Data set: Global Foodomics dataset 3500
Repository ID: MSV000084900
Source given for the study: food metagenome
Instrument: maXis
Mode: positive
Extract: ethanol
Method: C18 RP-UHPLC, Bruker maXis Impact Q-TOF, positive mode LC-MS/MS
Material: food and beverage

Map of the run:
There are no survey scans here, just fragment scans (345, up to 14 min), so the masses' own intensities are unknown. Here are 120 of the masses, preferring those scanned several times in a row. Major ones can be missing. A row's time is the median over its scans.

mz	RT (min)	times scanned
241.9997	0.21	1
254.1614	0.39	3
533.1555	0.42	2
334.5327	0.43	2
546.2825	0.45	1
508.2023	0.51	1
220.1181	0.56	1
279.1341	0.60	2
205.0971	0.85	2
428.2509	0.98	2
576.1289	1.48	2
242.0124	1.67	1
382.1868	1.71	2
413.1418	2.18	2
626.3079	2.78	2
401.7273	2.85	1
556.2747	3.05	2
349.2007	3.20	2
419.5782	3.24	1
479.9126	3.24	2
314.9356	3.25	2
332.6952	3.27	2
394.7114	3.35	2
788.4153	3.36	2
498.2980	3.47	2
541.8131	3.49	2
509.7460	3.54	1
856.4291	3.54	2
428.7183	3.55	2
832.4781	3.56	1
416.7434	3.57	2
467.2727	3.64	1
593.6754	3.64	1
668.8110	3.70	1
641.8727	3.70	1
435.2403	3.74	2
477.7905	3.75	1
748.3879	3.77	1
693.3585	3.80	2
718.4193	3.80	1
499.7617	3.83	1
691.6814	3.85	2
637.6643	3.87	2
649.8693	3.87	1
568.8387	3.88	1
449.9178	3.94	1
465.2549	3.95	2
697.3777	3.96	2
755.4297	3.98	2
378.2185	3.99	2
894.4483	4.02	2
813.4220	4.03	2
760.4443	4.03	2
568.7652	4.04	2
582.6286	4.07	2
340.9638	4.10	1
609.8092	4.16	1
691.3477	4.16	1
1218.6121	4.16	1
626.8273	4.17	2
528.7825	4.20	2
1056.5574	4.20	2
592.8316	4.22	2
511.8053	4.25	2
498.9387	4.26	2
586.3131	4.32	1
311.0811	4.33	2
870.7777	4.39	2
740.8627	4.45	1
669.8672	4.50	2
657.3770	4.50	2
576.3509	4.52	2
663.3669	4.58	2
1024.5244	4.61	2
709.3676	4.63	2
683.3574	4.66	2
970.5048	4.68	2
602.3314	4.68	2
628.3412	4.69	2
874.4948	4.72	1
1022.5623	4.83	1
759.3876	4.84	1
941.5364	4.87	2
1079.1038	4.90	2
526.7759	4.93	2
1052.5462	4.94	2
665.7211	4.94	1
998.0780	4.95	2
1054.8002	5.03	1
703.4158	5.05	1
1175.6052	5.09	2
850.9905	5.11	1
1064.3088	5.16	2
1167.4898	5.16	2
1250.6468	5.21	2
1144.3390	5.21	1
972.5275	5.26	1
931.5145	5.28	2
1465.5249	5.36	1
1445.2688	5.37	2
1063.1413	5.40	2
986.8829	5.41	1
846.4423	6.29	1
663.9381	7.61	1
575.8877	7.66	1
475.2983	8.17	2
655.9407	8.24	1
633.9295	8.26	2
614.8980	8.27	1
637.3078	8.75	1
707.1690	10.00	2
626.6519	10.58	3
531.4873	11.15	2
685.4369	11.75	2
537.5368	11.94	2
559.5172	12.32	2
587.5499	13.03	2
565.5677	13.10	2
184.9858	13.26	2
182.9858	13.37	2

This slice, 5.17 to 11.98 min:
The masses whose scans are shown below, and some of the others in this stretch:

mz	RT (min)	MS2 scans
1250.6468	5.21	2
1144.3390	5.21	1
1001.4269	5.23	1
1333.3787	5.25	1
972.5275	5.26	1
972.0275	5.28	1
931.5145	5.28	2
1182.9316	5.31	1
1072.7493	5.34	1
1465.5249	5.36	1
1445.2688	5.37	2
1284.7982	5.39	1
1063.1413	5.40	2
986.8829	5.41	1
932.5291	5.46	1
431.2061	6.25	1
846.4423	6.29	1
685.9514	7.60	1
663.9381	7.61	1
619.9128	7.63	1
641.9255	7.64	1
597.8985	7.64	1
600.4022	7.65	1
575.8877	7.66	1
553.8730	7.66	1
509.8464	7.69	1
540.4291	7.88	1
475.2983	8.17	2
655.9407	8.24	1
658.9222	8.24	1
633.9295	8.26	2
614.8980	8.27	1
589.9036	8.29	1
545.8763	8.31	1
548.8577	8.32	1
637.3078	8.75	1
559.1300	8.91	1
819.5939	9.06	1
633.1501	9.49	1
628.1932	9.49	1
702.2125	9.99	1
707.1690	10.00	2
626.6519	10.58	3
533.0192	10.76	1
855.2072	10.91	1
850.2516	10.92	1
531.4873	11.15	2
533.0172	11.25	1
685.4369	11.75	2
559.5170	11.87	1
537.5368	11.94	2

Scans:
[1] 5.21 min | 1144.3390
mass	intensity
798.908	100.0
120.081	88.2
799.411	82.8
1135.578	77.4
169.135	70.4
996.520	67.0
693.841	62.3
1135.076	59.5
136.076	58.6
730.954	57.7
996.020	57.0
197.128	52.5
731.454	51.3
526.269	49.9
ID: Small ions: 169.135 C9H17N2O+, 136.076 C8H10NO+, 120.081 C8H10N+. Commonly read as 136.076 (tyrosine immonium), 120.081 (phenylalanine immonium), though other structures fit. No confident formula. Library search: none.

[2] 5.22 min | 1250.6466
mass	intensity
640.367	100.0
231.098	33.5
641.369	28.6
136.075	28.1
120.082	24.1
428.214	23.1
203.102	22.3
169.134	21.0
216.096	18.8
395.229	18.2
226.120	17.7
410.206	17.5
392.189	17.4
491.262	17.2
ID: Small ions: 120.082 C8H10N+. Commonly read as 120.082 (phenylalanine immonium), though other structures fit. No confident formula. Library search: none.

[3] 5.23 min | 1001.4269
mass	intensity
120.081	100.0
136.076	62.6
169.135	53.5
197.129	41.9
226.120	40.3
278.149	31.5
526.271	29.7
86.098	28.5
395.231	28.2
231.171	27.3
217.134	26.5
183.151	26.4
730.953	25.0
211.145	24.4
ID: Small ions: 120.081 C8H10N+, 86.098 C5H12N+. Commonly read as 120.081 (phenylalanine immonium), 86.098 (leucine or isoleucine immonium), though other structures fit. No confident formula. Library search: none.

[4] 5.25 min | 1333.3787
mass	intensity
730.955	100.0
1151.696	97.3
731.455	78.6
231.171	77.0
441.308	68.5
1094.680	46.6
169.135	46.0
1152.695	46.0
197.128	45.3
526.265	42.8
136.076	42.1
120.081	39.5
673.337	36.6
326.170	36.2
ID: Small ions: 169.135 C9H17N2O+, 120.081 C8H10N+. Commonly read as 120.081 (phenylalanine immonium), though other structures fit. No confident formula. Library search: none.

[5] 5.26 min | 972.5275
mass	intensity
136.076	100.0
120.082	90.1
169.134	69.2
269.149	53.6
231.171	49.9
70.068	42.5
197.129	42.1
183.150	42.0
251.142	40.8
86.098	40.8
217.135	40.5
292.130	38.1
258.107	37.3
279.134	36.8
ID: Small ions: 120.082 C8H10N+. Commonly read as 120.082 (phenylalanine immonium), though other structures fit. No confident formula. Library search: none.

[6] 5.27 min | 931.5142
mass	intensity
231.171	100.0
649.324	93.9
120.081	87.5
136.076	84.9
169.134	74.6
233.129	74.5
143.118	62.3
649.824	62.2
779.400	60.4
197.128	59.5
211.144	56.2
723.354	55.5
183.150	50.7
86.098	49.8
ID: Small ions: 120.081 C8H10N+. Commonly read as 120.081 (phenylalanine immonium), though other structures fit. No confident formula. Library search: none.

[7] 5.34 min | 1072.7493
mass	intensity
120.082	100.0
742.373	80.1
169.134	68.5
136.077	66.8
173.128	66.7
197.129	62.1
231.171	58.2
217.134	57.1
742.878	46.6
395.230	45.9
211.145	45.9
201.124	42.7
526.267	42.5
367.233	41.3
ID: Small ions: 136.077 C8H10NO+, 120.082 C8H10N+. Commonly read as 136.077 (tyrosine immonium), 120.082 (phenylalanine immonium), though other structures fit. No confident formula. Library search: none.

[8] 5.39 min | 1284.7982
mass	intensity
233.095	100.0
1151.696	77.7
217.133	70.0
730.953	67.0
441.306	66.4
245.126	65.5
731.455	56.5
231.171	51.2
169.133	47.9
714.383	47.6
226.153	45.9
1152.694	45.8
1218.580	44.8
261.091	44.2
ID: No confident formula. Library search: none.

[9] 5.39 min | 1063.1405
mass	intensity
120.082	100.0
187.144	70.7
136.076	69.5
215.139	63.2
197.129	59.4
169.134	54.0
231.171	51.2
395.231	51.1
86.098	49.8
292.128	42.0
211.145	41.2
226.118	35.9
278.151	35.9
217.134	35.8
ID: Small ions: 120.082 C8H10N+. Commonly read as 120.082 (phenylalanine immonium), though other structures fit. No confident formula. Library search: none.

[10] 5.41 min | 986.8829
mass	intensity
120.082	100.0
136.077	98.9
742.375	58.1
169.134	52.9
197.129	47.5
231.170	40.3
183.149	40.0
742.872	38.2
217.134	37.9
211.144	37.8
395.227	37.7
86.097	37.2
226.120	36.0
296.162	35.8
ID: Small ions: 136.077 C8H10NO+, 120.082 C8H10N+, 86.097 C5H12N+. Commonly read as 136.077 (tyrosine immonium), 120.082 (phenylalanine immonium), 86.097 (leucine or isoleucine immonium), though other structures fit. No confident formula. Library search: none.

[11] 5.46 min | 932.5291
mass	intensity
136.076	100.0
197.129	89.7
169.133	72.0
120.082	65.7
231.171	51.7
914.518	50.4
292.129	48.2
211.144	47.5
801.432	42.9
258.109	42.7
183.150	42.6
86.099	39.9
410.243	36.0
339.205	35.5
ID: Mass differences fit H2O to 914.518. Small ions: 136.076 C8H10NO+, 120.082 C8H10N+. Commonly read as 136.076 (tyrosine immonium), 120.082 (phenylalanine immonium), though other structures fit. No confident formula. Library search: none.

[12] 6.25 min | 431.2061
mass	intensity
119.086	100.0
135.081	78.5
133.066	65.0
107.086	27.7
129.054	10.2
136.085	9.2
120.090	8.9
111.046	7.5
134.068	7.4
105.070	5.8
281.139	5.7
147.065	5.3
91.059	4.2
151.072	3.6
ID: Tentative composition C24H31O7+.
Peaks: 105.070 C8H9+; 107.086 C8H11+; 119.086 C9H11+; 129.054 C6H9O3+; 133.066 C9H9O+; 135.081 C9H11O+; 147.065 C6H11O4+; 281.139 C15H21O5+

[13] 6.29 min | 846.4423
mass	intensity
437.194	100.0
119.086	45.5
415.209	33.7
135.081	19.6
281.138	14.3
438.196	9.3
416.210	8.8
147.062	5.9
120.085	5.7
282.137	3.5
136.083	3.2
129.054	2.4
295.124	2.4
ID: Small ions: 135.081 C9H11O+, 119.086 C9H11+. No confident formula. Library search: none.

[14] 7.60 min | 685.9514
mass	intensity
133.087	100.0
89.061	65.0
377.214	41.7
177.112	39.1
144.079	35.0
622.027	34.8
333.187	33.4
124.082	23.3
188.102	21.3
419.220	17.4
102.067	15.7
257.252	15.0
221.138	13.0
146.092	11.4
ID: Small ions: 146.092 C5H12N3O2+, 133.087 C6H13O3+, 89.061 C4H9O2+. Commonly read as 133.087 (polyethylene glycol unit), 89.061 (polyethylene glycol unit), though other structures fit. No confident formula. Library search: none.

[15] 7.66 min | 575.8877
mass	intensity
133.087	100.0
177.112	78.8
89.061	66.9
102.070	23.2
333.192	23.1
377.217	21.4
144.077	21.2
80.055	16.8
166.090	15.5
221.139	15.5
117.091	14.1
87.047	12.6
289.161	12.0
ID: Small ions: 144.077 C5H10N3O2+, 133.087 C6H13O3+. Commonly read as 133.087 (polyethylene glycol unit), though other structures fit. No confident formula. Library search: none.

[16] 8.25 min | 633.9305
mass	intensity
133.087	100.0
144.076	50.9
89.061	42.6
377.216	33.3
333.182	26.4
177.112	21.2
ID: Small ions: 133.087 C6H13O3+, 89.061 C4H9O2+. Commonly read as 133.087 (polyethylene glycol unit), 89.061 (polyethylene glycol unit), though other structures fit. No confident formula. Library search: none.

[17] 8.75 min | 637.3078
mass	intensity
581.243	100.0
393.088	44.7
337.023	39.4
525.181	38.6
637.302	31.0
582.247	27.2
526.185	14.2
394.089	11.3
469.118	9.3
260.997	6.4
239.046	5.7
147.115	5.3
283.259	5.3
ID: Tentative composition C33H51O8P2+.
Possible structures for C33H50O8P2 [M+H]+ (probability): CC(C)(C)c1ccc(OP2(=O)OCC3(CO2)COP(=O)(Oc2ccc(C(C)(C)C)cc2C(C)(C)C)OC3)c(C(C)(C)C)c1 (47%); not listed (53%)
Peaks: 393.088 C15H23O8P2+; 469.118 C21H27O8P2+; 525.181 C25H35O8P2+; 581.243 C29H43O8P2+ (loss of C4H8); 637.302 C33H51O8P2+ (precursor)

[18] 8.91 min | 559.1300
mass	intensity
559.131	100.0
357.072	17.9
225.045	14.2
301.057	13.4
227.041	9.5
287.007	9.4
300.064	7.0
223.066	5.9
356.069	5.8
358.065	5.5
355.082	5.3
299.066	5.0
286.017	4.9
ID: Reads as siloxane background ion. A better scan would help confirm this.

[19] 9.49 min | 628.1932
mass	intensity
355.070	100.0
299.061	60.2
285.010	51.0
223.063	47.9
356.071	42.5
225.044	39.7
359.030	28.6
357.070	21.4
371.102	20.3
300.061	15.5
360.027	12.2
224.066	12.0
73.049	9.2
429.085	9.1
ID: Reads as siloxane background ion.

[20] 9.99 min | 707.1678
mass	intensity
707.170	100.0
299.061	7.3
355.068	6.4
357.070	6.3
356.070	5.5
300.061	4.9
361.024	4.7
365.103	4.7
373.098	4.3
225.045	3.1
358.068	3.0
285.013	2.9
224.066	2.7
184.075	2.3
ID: Reads as siloxane background ion. A better scan would help confirm this.

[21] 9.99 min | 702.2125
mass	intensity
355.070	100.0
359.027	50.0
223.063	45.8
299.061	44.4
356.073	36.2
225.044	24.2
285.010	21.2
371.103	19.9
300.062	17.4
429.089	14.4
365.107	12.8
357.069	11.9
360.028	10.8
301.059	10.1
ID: Reads as siloxane background ion.

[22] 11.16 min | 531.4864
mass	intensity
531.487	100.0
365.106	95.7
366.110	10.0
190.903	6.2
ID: The ion is C32H64N2NaO2+. Another ion of the same compound would help confirm this. Some main peaks are unassigned, so the spectrum may be mixed.

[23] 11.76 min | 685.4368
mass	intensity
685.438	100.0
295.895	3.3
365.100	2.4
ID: Tentative composition C42H63NaO4P+. Another ion of the same compound would help confirm this.

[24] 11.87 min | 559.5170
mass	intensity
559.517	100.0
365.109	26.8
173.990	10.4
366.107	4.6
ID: The ion is C34H68N2NaO2+. Another ion of the same compound would help confirm this.

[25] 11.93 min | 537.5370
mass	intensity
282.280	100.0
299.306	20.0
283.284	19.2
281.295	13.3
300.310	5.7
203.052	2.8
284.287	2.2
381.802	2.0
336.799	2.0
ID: Tentatively N-[2-(hexadecanoylamino)ethyl]hexadecanamide, CCCCCCCCCCCCCCCC(=O)NCCNC(=O)CCCCCCCCCCCCCCC or a related isomer (C34H68N2O2, [M+H]+). Class: Fatty Acyls.
Peaks: 281.295 C18H37N2+; 282.280 C18H36NO+; 299.306 C18H39N2O+

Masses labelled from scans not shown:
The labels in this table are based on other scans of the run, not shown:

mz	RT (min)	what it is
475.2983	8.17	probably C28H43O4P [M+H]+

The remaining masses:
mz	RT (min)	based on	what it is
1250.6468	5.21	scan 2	unlabelled
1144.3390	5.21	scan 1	unlabelled
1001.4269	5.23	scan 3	unlabelled
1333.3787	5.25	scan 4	unlabelled
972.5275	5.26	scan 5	unlabelled
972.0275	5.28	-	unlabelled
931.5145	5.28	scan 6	unlabelled
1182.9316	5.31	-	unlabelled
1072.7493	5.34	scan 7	unlabelled
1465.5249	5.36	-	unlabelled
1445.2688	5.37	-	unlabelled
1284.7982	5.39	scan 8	unlabelled
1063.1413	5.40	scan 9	unlabelled
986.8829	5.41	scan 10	unlabelled
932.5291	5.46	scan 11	unlabelled
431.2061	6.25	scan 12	tentatively C24H31O7+
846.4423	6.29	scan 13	unlabelled
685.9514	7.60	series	probably a PEG-type polymer or detergent, in a series with steps of C2H4O
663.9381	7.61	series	probably a PEG-type polymer or detergent, in a series with steps of C2H4O
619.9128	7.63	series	probably a PEG-type polymer or detergent, in a series with steps of C2H4O
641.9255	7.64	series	probably a PEG-type polymer or detergent, in a series with steps of C2H4O
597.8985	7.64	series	probably a PEG-type polymer or detergent, in a series with steps of C2H4O
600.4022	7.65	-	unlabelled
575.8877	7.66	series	probably a PEG-type polymer or detergent, in a series with steps of C2H4O
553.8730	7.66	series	probably a PEG-type polymer or detergent, in a series with steps of C2H4O
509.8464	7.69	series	probably a PEG-type polymer or detergent, in a series with steps of C2H4O
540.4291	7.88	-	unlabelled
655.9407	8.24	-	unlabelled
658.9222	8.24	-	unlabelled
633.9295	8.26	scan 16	unlabelled
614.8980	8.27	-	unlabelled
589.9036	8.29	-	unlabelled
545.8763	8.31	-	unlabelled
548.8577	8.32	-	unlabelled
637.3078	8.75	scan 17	tentatively C33H51O8P2+
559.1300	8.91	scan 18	probably a siloxane background ion
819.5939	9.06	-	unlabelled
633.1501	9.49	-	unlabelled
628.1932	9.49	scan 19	probably a siloxane background ion
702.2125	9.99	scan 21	probably a siloxane background ion
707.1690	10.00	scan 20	probably a siloxane background ion
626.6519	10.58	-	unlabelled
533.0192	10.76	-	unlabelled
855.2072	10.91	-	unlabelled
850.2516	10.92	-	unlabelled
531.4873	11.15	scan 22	probably C32H64N2NaO2+ (the spectrum may be mixed)
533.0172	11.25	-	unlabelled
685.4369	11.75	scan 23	tentatively C42H63NaO4P+
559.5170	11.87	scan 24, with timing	probably [M+Na]+ of the molecule that gives 537.5368 (tentatively N-[2-(hexadecanoylamino)ethyl]hexadecanamide or an isomer), usually a lab contaminant
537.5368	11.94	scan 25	tentatively N-[2-(hexadecanoylamino)ethyl]hexadecanamide or an isomer, C34H68N2O2 [M+H]+, usually a lab contaminant

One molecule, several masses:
- At 11.94 min, 2 masses probably come from one molecule, tentatively N-[2-(hexadecanoylamino)ethyl]hexadecanamide or an isomer (C34H68N2O2), usually a lab contaminant: 537.5368 [M+H]+ and 559.5170 [M+Na]+.